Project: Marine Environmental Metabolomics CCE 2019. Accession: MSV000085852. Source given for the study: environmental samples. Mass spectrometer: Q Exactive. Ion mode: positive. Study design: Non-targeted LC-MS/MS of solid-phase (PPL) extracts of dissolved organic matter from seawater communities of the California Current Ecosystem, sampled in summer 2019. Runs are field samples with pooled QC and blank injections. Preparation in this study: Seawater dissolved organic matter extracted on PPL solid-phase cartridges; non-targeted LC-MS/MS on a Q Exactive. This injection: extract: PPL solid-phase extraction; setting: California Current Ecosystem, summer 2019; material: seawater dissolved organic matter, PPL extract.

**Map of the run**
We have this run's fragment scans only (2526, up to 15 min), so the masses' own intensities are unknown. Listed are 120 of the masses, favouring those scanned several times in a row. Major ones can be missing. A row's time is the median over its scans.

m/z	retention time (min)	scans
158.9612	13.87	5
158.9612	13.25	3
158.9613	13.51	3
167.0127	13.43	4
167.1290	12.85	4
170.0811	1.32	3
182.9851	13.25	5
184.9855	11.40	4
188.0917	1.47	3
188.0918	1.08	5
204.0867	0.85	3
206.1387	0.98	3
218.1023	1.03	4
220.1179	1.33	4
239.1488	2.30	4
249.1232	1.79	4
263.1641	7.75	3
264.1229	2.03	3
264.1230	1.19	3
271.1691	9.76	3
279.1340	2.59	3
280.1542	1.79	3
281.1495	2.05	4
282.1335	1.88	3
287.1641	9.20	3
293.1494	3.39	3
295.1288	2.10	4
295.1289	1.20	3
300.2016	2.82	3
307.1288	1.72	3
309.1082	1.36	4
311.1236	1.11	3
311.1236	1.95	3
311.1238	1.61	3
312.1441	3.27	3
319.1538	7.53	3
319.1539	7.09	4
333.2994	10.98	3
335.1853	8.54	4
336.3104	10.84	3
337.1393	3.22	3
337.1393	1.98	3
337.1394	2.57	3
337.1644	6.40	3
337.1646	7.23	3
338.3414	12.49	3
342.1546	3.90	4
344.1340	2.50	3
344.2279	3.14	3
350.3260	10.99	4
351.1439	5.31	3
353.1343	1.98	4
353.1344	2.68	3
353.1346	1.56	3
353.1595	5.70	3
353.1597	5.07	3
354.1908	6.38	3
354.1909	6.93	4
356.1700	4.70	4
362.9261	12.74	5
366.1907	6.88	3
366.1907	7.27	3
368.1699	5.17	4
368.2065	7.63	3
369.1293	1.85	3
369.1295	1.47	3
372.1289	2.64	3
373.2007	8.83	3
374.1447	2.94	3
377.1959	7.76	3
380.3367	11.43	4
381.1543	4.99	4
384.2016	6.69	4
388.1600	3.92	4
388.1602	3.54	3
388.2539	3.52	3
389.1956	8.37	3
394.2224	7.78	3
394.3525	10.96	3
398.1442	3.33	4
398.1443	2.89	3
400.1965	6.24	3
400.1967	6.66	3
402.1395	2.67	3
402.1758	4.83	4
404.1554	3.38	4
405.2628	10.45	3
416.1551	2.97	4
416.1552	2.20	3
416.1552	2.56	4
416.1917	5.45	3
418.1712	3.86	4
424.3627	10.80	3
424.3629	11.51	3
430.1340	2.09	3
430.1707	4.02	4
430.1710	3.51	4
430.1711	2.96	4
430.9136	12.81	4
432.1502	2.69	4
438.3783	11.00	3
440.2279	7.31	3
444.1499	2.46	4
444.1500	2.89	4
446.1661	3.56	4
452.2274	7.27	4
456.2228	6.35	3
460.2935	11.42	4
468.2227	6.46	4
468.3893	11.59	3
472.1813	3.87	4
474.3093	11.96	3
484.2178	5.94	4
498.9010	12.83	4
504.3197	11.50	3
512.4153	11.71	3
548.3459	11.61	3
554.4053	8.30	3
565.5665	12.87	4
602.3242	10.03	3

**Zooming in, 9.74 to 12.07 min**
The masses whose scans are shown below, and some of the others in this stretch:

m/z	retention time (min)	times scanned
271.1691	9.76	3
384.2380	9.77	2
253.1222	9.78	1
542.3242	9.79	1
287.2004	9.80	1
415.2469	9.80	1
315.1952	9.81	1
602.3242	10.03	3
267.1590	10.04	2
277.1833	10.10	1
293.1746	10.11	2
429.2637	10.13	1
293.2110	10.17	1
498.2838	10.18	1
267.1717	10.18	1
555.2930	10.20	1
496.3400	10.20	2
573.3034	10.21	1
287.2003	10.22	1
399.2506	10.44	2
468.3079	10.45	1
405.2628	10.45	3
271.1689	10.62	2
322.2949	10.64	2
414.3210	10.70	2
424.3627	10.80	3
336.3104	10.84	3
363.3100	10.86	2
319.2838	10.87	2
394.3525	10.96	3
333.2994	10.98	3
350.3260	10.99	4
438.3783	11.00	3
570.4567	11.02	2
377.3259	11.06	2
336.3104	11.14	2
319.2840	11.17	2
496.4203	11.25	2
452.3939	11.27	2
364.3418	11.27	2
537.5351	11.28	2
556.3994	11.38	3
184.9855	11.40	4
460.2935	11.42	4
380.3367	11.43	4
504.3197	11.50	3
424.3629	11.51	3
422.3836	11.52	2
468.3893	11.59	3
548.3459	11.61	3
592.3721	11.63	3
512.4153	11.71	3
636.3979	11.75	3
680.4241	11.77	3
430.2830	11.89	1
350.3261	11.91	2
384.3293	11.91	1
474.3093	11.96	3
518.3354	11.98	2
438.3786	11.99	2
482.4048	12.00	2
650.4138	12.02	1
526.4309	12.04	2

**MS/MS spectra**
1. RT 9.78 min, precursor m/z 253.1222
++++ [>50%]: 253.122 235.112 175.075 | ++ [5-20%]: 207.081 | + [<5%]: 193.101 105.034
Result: Ion formula C17H17O2+; adduct and structure open.
Fragment ions:
  105.034 = C7H5O+
  175.075 = C11H11O2+ (C6H6 lost)
  193.101 = C15H13+ (C2H4O2 lost)
  207.081 = C15H11O+ (C2H6O lost)
  235.112 = C17H15O+ (H2O lost)
  253.122 = C17H17O2+ (precursor)

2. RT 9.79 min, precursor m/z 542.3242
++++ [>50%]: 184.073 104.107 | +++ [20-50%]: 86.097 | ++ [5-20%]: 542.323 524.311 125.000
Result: Level 3: LPC 20:5 | C28H48NO7P | [M+H]+.
Fragment ions:
  86.097 = C5H12N+
  104.107 = C5H14NO+
  125.000 = C2H6O4P+
  184.073 = C5H15NO4P+
  542.323 = C28H49NO7P+ (precursor)

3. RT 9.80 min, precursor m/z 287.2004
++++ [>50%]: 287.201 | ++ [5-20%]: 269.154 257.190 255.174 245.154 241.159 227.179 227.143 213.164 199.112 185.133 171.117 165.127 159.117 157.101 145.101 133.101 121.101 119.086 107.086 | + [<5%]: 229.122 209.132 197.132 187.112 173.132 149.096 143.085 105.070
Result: Ion formula C19H27O2+; adduct and structure open.
Fragment ions:
  105.070 = C8H9+
  107.086 = C8H11+
  119.086 = C9H11+
  121.101 = C9H13+
  133.101 = C10H13+
  143.085 = C11H11+
  149.096 = C10H13O+
  157.101 = C12H13+
  159.117 = C12H15+
  165.127 = C11H17O+
  171.117 = C13H15+
  173.132 = C13H17+
  185.133 = C14H17+
  187.112 = C13H15O+
  197.132 = C15H17+ (C4H10O2 lost)
  199.112 = C14H15O+ (C5H12O lost)
  209.132 = C16H17+
  213.164 = C16H21+ (C3H6O2 lost)
  227.143 = C16H19O+ (C3H8O lost)
  229.122 = C15H17O2+ (C4H10 lost)
  241.159 = C17H21O+ (C2H6O lost)
  245.154 = C16H21O2+ (C3H6 lost)
  255.174 = C18H23O+ (CH4O lost)
  257.190 = C18H25O+ (CH2O lost)
  287.201 = C19H27O2+ (precursor)

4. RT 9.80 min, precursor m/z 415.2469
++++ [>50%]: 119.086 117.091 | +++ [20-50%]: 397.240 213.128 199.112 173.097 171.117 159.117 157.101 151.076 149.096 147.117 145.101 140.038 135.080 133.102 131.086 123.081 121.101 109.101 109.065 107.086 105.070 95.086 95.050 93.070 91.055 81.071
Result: Precursor ion composition C25H35O5+; no structure assigned.
Fragment ions:
  81.071 = C6H9+
  91.055 = C7H7+
  93.070 = C7H9+
  95.050 = C6H7O+
  95.086 = C7H11+
  105.070 = C8H9+
  107.086 = C8H11+
  109.065 = C7H9O+
  109.101 = C8H13+
  117.091 = C6H13O2+
  119.086 = C9H11+
  121.101 = C9H13+
  123.081 = C8H11O+
  131.086 = C10H11+
  133.102 = C10H13+
  135.080 = C9H11O+
  147.117 = C11H15+
  149.096 = C10H13O+
  151.076 = C9H11O2+
  157.101 = C12H13+
  159.117 = C12H15+
  171.117 = C13H15+
  173.097 = C12H13O+
  199.112 = C14H15O+
  213.128 = C15H17O+
  397.240 = C25H33O4+ (H2O lost)

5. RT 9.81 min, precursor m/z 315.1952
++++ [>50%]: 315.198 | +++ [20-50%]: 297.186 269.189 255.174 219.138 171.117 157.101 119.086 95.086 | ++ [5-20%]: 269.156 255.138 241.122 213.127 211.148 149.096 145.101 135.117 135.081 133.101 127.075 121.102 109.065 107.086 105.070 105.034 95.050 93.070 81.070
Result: Ion formula C20H27O3+; adduct and structure open.
Fragment ions:
  81.070 = C6H9+
  93.070 = C7H9+
  95.050 = C6H7O+
  95.086 = C7H11+
  105.034 = C7H5O+
  105.070 = C8H9+
  107.086 = C8H11+
  109.065 = C7H9O+
  119.086 = C9H11+
  121.102 = C9H13+
  127.075 = C7H11O2+
  133.101 = C10H13+
  135.081 = C9H11O+
  135.117 = C10H15+
  149.096 = C10H13O+
  157.101 = C12H13+
  171.117 = C13H15+
  211.148 = C16H19+
  213.127 = C15H17O+
  255.138 = C17H19O2+ (C3H8O lost)
  255.174 = C18H23O+ (C2H4O2 lost)
  297.186 = C20H25O2+ (H2O lost)
  315.198 = C20H27O3+ (precursor)

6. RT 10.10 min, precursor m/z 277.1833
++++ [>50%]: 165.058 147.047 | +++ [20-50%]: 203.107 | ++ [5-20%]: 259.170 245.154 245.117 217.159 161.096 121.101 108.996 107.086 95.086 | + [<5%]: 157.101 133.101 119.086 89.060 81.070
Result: No formula scored well. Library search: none.

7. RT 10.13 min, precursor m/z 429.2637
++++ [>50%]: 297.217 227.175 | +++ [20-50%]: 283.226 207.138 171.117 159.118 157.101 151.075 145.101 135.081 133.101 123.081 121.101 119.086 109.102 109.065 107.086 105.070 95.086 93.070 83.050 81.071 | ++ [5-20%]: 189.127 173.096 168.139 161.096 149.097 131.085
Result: Ion C26H37O5+, likely [M+H]+ of C26H36O5; structure open.
Fragment ions:
  81.071 = C6H9+
  83.050 = C5H7O+
  93.070 = C7H9+
  95.086 = C7H11+
  105.070 = C8H9+
  107.086 = C8H11+
  109.065 = C7H9O+
  109.102 = C8H13+
  119.086 = C9H11+
  121.101 = C9H13+
  123.081 = C8H11O+
  131.085 = C10H11+
  133.101 = C10H13+
  135.081 = C9H11O+
  149.097 = C10H13O+
  151.075 = C9H11O2+
  157.101 = C12H13+
  159.118 = C12H15+
  161.096 = C11H13O+
  171.117 = C13H15+
  173.096 = C12H13O+
  189.127 = C13H17O+
  207.138 = C13H19O2+

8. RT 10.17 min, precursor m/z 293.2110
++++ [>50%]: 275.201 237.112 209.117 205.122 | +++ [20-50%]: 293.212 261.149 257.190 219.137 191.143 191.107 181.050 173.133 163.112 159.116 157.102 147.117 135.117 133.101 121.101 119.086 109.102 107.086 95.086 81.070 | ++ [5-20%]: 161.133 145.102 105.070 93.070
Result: Ion formula C18H29O3+; adduct and structure open.
Fragment ions:
  81.070 = C6H9+
  93.070 = C7H9+
  95.086 = C7H11+
  105.070 = C8H9+
  107.086 = C8H11+
  109.102 = C8H13+
  119.086 = C9H11+
  121.101 = C9H13+
  133.101 = C10H13+
  135.117 = C10H15+
  147.117 = C11H15+
  157.102 = C12H13+
  161.133 = C12H17+
  163.112 = C11H15O+
  173.133 = C13H17+
  191.107 = C12H15O2+
  191.143 = C13H19O+
  205.122 = C13H17O2+ (C5H12O lost)
  209.117 = C12H17O3+ (C6H12 lost)
  257.190 = C18H25O+ (2 H2O lost)
  275.201 = C18H27O2+ (H2O lost)
  293.212 = C18H29O3+ (precursor)

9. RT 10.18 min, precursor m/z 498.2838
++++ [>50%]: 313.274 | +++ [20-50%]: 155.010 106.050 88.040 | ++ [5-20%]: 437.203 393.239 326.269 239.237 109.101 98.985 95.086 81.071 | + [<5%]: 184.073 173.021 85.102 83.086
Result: Tentatively the lipid LPS 16:0 (C22H44NO9P, [M+H]+).
Fragment ions:
  81.071 = C6H9+
  83.086 = C6H11+
  85.102 = C6H13+
  88.040 = C3H6NO2+
  95.086 = C7H11+
  98.985 = H4O4P+
  106.050 = C3H8NO3+
  109.101 = C8H13+
  155.010 = C3H8O5P+
  173.021 = C3H10O6P+
  184.073 = C5H15NO4P+
  239.237 = C16H31O+
  313.274 = C19H37O3+

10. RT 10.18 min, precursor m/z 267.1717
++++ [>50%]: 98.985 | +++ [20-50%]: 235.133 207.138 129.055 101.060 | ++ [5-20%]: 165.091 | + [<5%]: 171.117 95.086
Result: Ion C12H28O4P+, likely [M+H]+ of C12H27O4P; structure open.

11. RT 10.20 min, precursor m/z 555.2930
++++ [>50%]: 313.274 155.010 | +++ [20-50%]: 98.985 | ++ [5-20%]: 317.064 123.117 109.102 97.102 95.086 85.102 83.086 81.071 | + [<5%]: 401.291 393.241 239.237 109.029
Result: Probably LPI 16:0, C25H49O12P, as [M+H-H2O]+.
Fragment ions:
  81.071 = C6H9+
  83.086 = C6H11+
  85.102 = C6H13+
  95.086 = C7H11+
  97.102 = C7H13+
  98.985 = H4O4P+
  109.029 = C6H5O2+
  109.102 = C8H13+
  123.117 = C9H15+
  155.010 = C3H8O5P+
  239.237 = C16H31O+
  313.274 = C19H37O3+
  317.064 = C9H18O10P+
  393.241 = C19H38O6P+
  401.291 = C22H41O6+

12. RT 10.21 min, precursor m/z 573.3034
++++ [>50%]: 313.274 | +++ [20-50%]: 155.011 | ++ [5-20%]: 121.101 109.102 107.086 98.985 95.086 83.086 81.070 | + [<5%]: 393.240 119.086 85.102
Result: Appears at about the same time as scan 11, and the two masses fit one molecule, C25H49O12P, as [M+H-H2O]+ there and [M+H]+ here. Tentatively the lipid LPI 16:0 (C25H49O12P, [M+H]+). This scan alone may not settle the call.
Fragment ions:
  81.070 = C6H9+
  83.086 = C6H11+
  85.102 = C6H13+
  95.086 = C7H11+
  98.985 = H4O4P+
  107.086 = C8H11+
  109.102 = C8H13+
  119.086 = C9H11+
  121.101 = C9H13+
  155.011 = C3H8O5P+
  313.274 = C19H37O3+
  393.240 = C19H38O6P+

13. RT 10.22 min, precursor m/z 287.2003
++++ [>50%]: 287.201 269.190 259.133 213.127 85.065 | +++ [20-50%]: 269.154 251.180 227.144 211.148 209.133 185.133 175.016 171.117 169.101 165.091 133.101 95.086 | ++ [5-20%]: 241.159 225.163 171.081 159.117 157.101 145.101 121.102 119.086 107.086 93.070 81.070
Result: Ion formula C19H27O2+; adduct and structure open.
Fragment ions:
  81.070 = C6H9+
  85.065 = C5H9O+
  93.070 = C7H9+
  95.086 = C7H11+
  107.086 = C8H11+
  119.086 = C9H11+
  121.102 = C9H13+
  133.101 = C10H13+
  157.101 = C12H13+
  159.117 = C12H15+
  165.091 = C10H13O2+
  169.101 = C13H13+
  171.081 = C12H11O+
  171.117 = C13H15+
  185.133 = C14H17+
  209.133 = C16H17+
  211.148 = C16H19+ (C3H8O2 lost)
  213.127 = C15H17O+ (C4H10O lost)
  227.144 = C16H19O+ (C3H8O lost)
  241.159 = C17H21O+ (C2H6O lost)
  251.180 = C19H23+ (2 H2O lost)
  269.190 = C19H25O+ (H2O lost)
  287.201 = C19H27O2+ (precursor)

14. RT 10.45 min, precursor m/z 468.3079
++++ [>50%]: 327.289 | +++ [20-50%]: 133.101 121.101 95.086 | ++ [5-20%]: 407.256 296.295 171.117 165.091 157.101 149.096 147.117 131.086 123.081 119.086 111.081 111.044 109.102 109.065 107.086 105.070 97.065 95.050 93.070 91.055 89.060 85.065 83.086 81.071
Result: [M+H]+ of LPE 17:0, C22H46NO7P (rule-based lipid annotation).
Fragment ions:
  81.071 = C6H9+
  83.086 = C6H11+
  85.065 = C5H9O+
  89.060 = C4H9O2+
  91.055 = C7H7+
  93.070 = C7H9+
  95.050 = C6H7O+
  95.086 = C7H11+
  97.065 = C6H9O+
  105.070 = C8H9+
  107.086 = C8H11+
  109.065 = C7H9O+
  109.102 = C8H13+
  111.044 = C6H7O2+
  111.081 = C7H11O+
  119.086 = C9H11+
  121.101 = C9H13+
  123.081 = C8H11O+
  131.086 = C10H11+
  133.101 = C10H13+
  147.117 = C11H15+
  149.096 = C10H13O+
  157.101 = C12H13+
  165.091 = C10H13O2+
  171.117 = C13H15+
  296.295 = C19H38NO+
  327.289 = C20H39O3+
  407.256 = C20H40O6P+ (C2H7NO lost)

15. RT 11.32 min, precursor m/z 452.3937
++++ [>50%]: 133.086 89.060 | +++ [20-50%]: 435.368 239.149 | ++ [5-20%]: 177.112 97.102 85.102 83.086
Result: Ion C24H54NO6+, likely [M+NH4]+ of C24H50O6; structure open. Likely class: Organooxygen compounds.
Candidates for C24H50O6 [M+NH4]+, with the chance of each:
  CCCCCCCCCCCCCCOCCOCCOCCOCCOCCO: 54%
  other: 46%
Fragment ions:
  83.086 = C6H11+
  85.102 = C6H13+
  97.102 = C7H13+
  435.368 = C24H51O6+ (NH3 lost)

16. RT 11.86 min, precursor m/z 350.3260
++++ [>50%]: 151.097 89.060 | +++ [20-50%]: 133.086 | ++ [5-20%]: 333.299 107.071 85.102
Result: Tentatively 2-[2-(2-tridecoxyethoxy)ethoxy]ethanol, CCCCCCCCCCCCCOCCOCCOCCO or a related isomer (C19H40O4, [M+NH4]+). Likely class: Organooxygen compounds.
Candidates for C19H40O4 [M+NH4]+, with the chance of each:
  2-[2-(2-tridecoxyethoxy)ethoxy]ethanol, CCCCCCCCCCCCCOCCOCCOCCO: 35%
  other: 65%
Fragment ions:
  85.102 = C6H13+
  107.071 = C4H11O3+
  151.097 = C6H15O4+

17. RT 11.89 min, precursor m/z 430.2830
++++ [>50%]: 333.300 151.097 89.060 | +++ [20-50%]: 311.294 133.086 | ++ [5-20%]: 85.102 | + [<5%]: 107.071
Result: [M+NH4]+ of C19H40O7S; probably 2-[2-(2-tridecoxyethoxy)ethoxy]ethyl hydrogen sulfate, CCCCCCCCCCCCCOCCOCCOCCOS(=O)(=O)O or a near isomer. Likely class: Organic sulfuric acids and derivatives.
Fragment ions:
  85.102 = C6H13+
  89.060 = C4H9O2+
  107.071 = C4H11O3+
  133.086 = C6H13O3+
  151.097 = C6H15O4+
  333.300 = C19H41O4+ (H3NO3S lost)

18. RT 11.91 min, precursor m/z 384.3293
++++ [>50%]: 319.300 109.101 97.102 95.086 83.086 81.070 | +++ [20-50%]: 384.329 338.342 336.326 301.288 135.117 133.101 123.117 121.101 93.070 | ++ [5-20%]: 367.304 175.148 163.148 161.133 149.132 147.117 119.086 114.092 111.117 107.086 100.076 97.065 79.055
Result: Ion C23H46NOS+, likely [M+H]+ of C23H45NOS; structure open.
Fragment ions:
  79.055 = C6H7+
  81.070 = C6H9+
  83.086 = C6H11+
  93.070 = C7H9+
  95.086 = C7H11+
  97.065 = C6H9O+
  97.102 = C7H13+
  100.076 = C5H10NO+
  107.086 = C8H11+
  109.101 = C8H13+
  111.117 = C8H15+
  114.092 = C6H12NO+
  119.086 = C9H11+
  121.101 = C9H13+
  123.117 = C9H15+
  133.101 = C10H13+
  135.117 = C10H15+
  147.117 = C11H15+
  149.132 = C11H17+
  161.133 = C12H17+
  163.148 = C12H19+
  175.148 = C13H19+
  319.300 = C22H39O+
  336.326 = C22H42NO+ (CH4S lost)
  338.342 = C22H44NO+ (CH2S lost)
  367.304 = C23H43OS+ (NH3 lost)
  384.329 = C23H46NOS+ (precursor)

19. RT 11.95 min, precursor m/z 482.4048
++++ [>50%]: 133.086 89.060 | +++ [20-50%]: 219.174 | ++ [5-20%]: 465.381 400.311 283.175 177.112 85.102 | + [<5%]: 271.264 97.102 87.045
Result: Ion C25H56NO7+, likely [M+NH4]+ of C25H52O7; structure open. Likely class: Organooxygen compounds.
Candidates for C25H52O7 [M+NH4]+, with the chance of each:
  CCCCCCCCCCCCCOCCOCCOCCOCCOCCOCCO: 27%
  CCCCCCCCCCCC(C)OCCOCCOCCOCCOCCOCCO (in silico): 8%
  other: 65%
Fragment ions:
  85.102 = C6H13+
  87.045 = C4H7O2+
  97.102 = C7H13+
  219.174 = C15H23O+
  283.175 = C12H27O7+
  465.381 = C25H53O7+ (NH3 lost)

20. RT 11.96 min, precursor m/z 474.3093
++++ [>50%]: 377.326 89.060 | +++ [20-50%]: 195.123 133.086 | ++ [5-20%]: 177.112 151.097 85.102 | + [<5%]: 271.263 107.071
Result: Tentatively CCCCCCCCCCCCCOCCOCCOCCOCCOS(=O)(=O)O or a related isomer (C21H44O8S, [M+NH4]+). Likely class: Organic sulfuric acids and derivatives.
Fragment ions:
  85.102 = C6H13+
  89.060 = C4H9O2+
  107.071 = C4H11O3+
  133.086 = C6H13O3+
  151.097 = C6H15O4+
  177.112 = C8H17O4+
  195.123 = C8H19O5+
  271.263 = C17H35O2+
  377.326 = C21H45O5+ (H3NO3S lost)

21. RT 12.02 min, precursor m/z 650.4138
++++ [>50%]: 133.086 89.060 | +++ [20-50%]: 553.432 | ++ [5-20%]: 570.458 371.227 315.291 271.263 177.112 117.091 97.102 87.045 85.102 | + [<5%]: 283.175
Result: Tentatively CCCCCCCCCCCCCOCCOCCOCCOCCOCCOCCOCCOCCOS(=O)(=O)O or a related isomer (C29H60O12S, [M+NH4]+). Likely class: Organic sulfuric acids and derivatives.
Candidates for C29H60O12S [M+NH4]+, with the chance of each:
  CCCCCCCCCCCCCOCCOCCOCCOCCOCCOCCOCCOCCOS(=O)(=O)O: 40%
  other: 60%
Fragment ions:
  85.102 = C6H13+
  87.045 = C4H7O2+
  89.060 = C4H9O2+
  97.102 = C7H13+
  117.091 = C6H13O2+
  133.086 = C6H13O3+
  177.112 = C8H17O4+
  283.175 = C12H27O7+
  315.291 = C19H39O3+
  371.227 = C16H35O9+
  553.432 = C29H61O9+ (H3NO3S lost)

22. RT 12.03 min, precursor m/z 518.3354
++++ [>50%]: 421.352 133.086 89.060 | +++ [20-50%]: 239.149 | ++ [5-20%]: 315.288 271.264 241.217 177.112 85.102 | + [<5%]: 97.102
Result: [M+NH4]+ of C23H48O9S; probably CCCCCCCCCCCCCOCCOCCOCCOCCOCCOS(=O)(=O)O or a near isomer. Likely class: Organic sulfuric acids and derivatives.
Fragment ions:
  85.102 = C6H13+
  89.060 = C4H9O2+
  97.102 = C7H13+
  133.086 = C6H13O3+
  177.112 = C8H17O4+
  239.149 = C10H23O6+
  241.217 = C15H29O2+
  271.264 = C17H35O2+
  421.352 = C23H49O6+ (H3NO3S lost)

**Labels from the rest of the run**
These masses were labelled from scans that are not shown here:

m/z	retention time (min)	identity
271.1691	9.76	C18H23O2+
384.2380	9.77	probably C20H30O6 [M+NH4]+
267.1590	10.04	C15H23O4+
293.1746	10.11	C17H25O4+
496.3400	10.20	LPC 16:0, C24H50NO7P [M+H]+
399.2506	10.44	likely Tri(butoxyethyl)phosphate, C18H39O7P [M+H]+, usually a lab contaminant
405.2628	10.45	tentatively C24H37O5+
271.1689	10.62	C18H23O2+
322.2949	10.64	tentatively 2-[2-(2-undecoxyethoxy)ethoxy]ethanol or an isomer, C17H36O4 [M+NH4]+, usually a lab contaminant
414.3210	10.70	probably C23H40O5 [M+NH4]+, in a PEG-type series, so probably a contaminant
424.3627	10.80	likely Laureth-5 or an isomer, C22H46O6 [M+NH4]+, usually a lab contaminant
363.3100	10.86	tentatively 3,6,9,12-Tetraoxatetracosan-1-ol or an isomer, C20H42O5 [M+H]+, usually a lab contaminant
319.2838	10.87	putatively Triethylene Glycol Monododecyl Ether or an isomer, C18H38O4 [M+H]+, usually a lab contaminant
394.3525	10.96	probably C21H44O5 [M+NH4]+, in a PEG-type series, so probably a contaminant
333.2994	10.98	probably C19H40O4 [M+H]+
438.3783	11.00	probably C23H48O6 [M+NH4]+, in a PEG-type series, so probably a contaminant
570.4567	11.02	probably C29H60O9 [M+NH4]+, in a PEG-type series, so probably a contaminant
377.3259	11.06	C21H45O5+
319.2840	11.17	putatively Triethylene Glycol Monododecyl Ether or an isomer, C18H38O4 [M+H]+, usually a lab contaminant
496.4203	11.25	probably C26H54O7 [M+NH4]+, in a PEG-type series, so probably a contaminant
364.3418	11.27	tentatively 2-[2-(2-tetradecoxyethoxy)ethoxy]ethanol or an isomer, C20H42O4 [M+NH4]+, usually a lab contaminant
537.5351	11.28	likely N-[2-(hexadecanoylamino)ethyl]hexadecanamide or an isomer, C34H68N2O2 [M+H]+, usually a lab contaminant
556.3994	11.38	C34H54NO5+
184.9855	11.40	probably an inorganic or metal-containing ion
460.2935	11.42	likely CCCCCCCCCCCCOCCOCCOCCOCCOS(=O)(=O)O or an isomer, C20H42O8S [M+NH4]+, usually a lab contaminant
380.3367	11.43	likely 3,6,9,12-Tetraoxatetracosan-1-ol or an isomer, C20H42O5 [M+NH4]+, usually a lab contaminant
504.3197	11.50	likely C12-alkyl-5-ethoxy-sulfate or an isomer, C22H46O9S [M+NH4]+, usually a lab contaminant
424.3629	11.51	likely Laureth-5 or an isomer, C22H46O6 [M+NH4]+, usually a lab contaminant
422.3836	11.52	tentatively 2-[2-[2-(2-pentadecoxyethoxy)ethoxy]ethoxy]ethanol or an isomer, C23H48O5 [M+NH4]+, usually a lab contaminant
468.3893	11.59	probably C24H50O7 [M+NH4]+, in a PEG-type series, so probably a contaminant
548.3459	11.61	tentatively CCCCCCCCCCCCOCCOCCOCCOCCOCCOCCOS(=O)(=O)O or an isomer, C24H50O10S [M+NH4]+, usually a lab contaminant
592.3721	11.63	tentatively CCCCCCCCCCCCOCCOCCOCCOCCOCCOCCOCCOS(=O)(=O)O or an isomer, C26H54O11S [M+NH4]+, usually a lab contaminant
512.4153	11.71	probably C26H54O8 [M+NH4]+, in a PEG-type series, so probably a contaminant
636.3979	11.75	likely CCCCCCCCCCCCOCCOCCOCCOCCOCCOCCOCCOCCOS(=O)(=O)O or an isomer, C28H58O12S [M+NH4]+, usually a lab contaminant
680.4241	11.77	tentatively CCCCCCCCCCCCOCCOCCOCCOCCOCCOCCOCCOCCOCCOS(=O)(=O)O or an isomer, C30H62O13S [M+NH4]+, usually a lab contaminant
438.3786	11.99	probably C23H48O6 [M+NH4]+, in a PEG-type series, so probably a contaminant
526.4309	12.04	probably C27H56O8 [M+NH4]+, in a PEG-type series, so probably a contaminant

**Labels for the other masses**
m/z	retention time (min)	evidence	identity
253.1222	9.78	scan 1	C17H17O2+
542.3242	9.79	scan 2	LPC 20:5, C28H48NO7P [M+H]+
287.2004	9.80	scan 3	C19H27O2+
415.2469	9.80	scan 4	C25H35O5+
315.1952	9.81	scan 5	C20H27O3+
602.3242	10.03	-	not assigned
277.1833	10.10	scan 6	not assigned
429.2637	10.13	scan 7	probably C26H36O5 [M+H]+
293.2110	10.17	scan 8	C18H29O3+
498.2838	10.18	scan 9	tentatively LPS 16:0, C22H44NO9P [M+H]+
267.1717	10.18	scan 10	probably C12H27O4P [M+H]+
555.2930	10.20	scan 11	likely LPI 16:0, C25H49O12P [M+H-H2O]+
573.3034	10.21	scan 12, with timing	probably [M+H]+ of the molecule that gives 555.2930 (likely LPI 16:0)
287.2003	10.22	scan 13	C19H27O2+
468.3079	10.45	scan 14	LPE 17:0, C22H46NO7P [M+H]+
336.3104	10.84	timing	probably [M+NH4]+ of the molecule that gives 319.2838 (putatively Triethylene Glycol Monododecyl Ether or an isomer), usually a lab contaminant
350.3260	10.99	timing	probably [M+NH4]+ of the molecule that gives 333.2994 (C19H40O4)
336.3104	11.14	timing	probably [M+NH4]+ of the molecule that gives 319.2840 (putatively Triethylene Glycol Monododecyl Ether or an isomer), usually a lab contaminant
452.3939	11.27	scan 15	probably C24H50O6 [M+NH4]+, in a PEG-type series, so probably a contaminant
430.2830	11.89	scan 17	likely 2-[2-(2-tridecoxyethoxy)ethoxy]ethyl hydrogen sulfate or an isomer, C19H40O7S [M+NH4]+, usually a lab contaminant
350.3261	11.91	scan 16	tentatively 2-[2-(2-tridecoxyethoxy)ethoxy]ethanol or an isomer, C19H40O4 [M+NH4]+, usually a lab contaminant
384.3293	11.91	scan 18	probably C23H45NOS [M+H]+
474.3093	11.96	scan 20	tentatively CCCCCCCCCCCCCOCCOCCOCCOCCOS(=O)(=O)O or an isomer, C21H44O8S [M+NH4]+, usually a lab contaminant
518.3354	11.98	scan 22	likely CCCCCCCCCCCCCOCCOCCOCCOCCOCCOS(=O)(=O)O or an isomer, C23H48O9S [M+NH4]+, usually a lab contaminant
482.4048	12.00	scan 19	probably C25H52O7 [M+NH4]+, in a PEG-type series, so probably a contaminant
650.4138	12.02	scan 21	tentatively CCCCCCCCCCCCCOCCOCCOCCOCCOCCOCCOCCOCCOS(=O)(=O)O or an isomer, C29H60O12S [M+NH4]+, usually a lab contaminant

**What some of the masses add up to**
- At 10.20 min, 2 masses probably come from one molecule, likely LPI 16:0 (C25H49O12P): 555.2930 [M+H-H2O]+ and 573.3034 [M+H]+.
- At 10.87 min, 2 masses probably come from one molecule, putatively Triethylene Glycol Monododecyl Ether or an isomer (C18H38O4), usually a lab contaminant: 319.2838 [M+H]+ and 336.3104 [M+NH4]+.
- At 10.98 min, 2 masses probably come from one molecule, C19H40O4: 333.2994 [M+H]+ and 350.3260 [M+NH4]+.
- At 11.17 min, 2 masses probably come from one molecule, putatively Triethylene Glycol Monododecyl Ether or an isomer (C18H38O4), usually a lab contaminant: 319.2840 [M+H]+ and 336.3104 [M+NH4]+.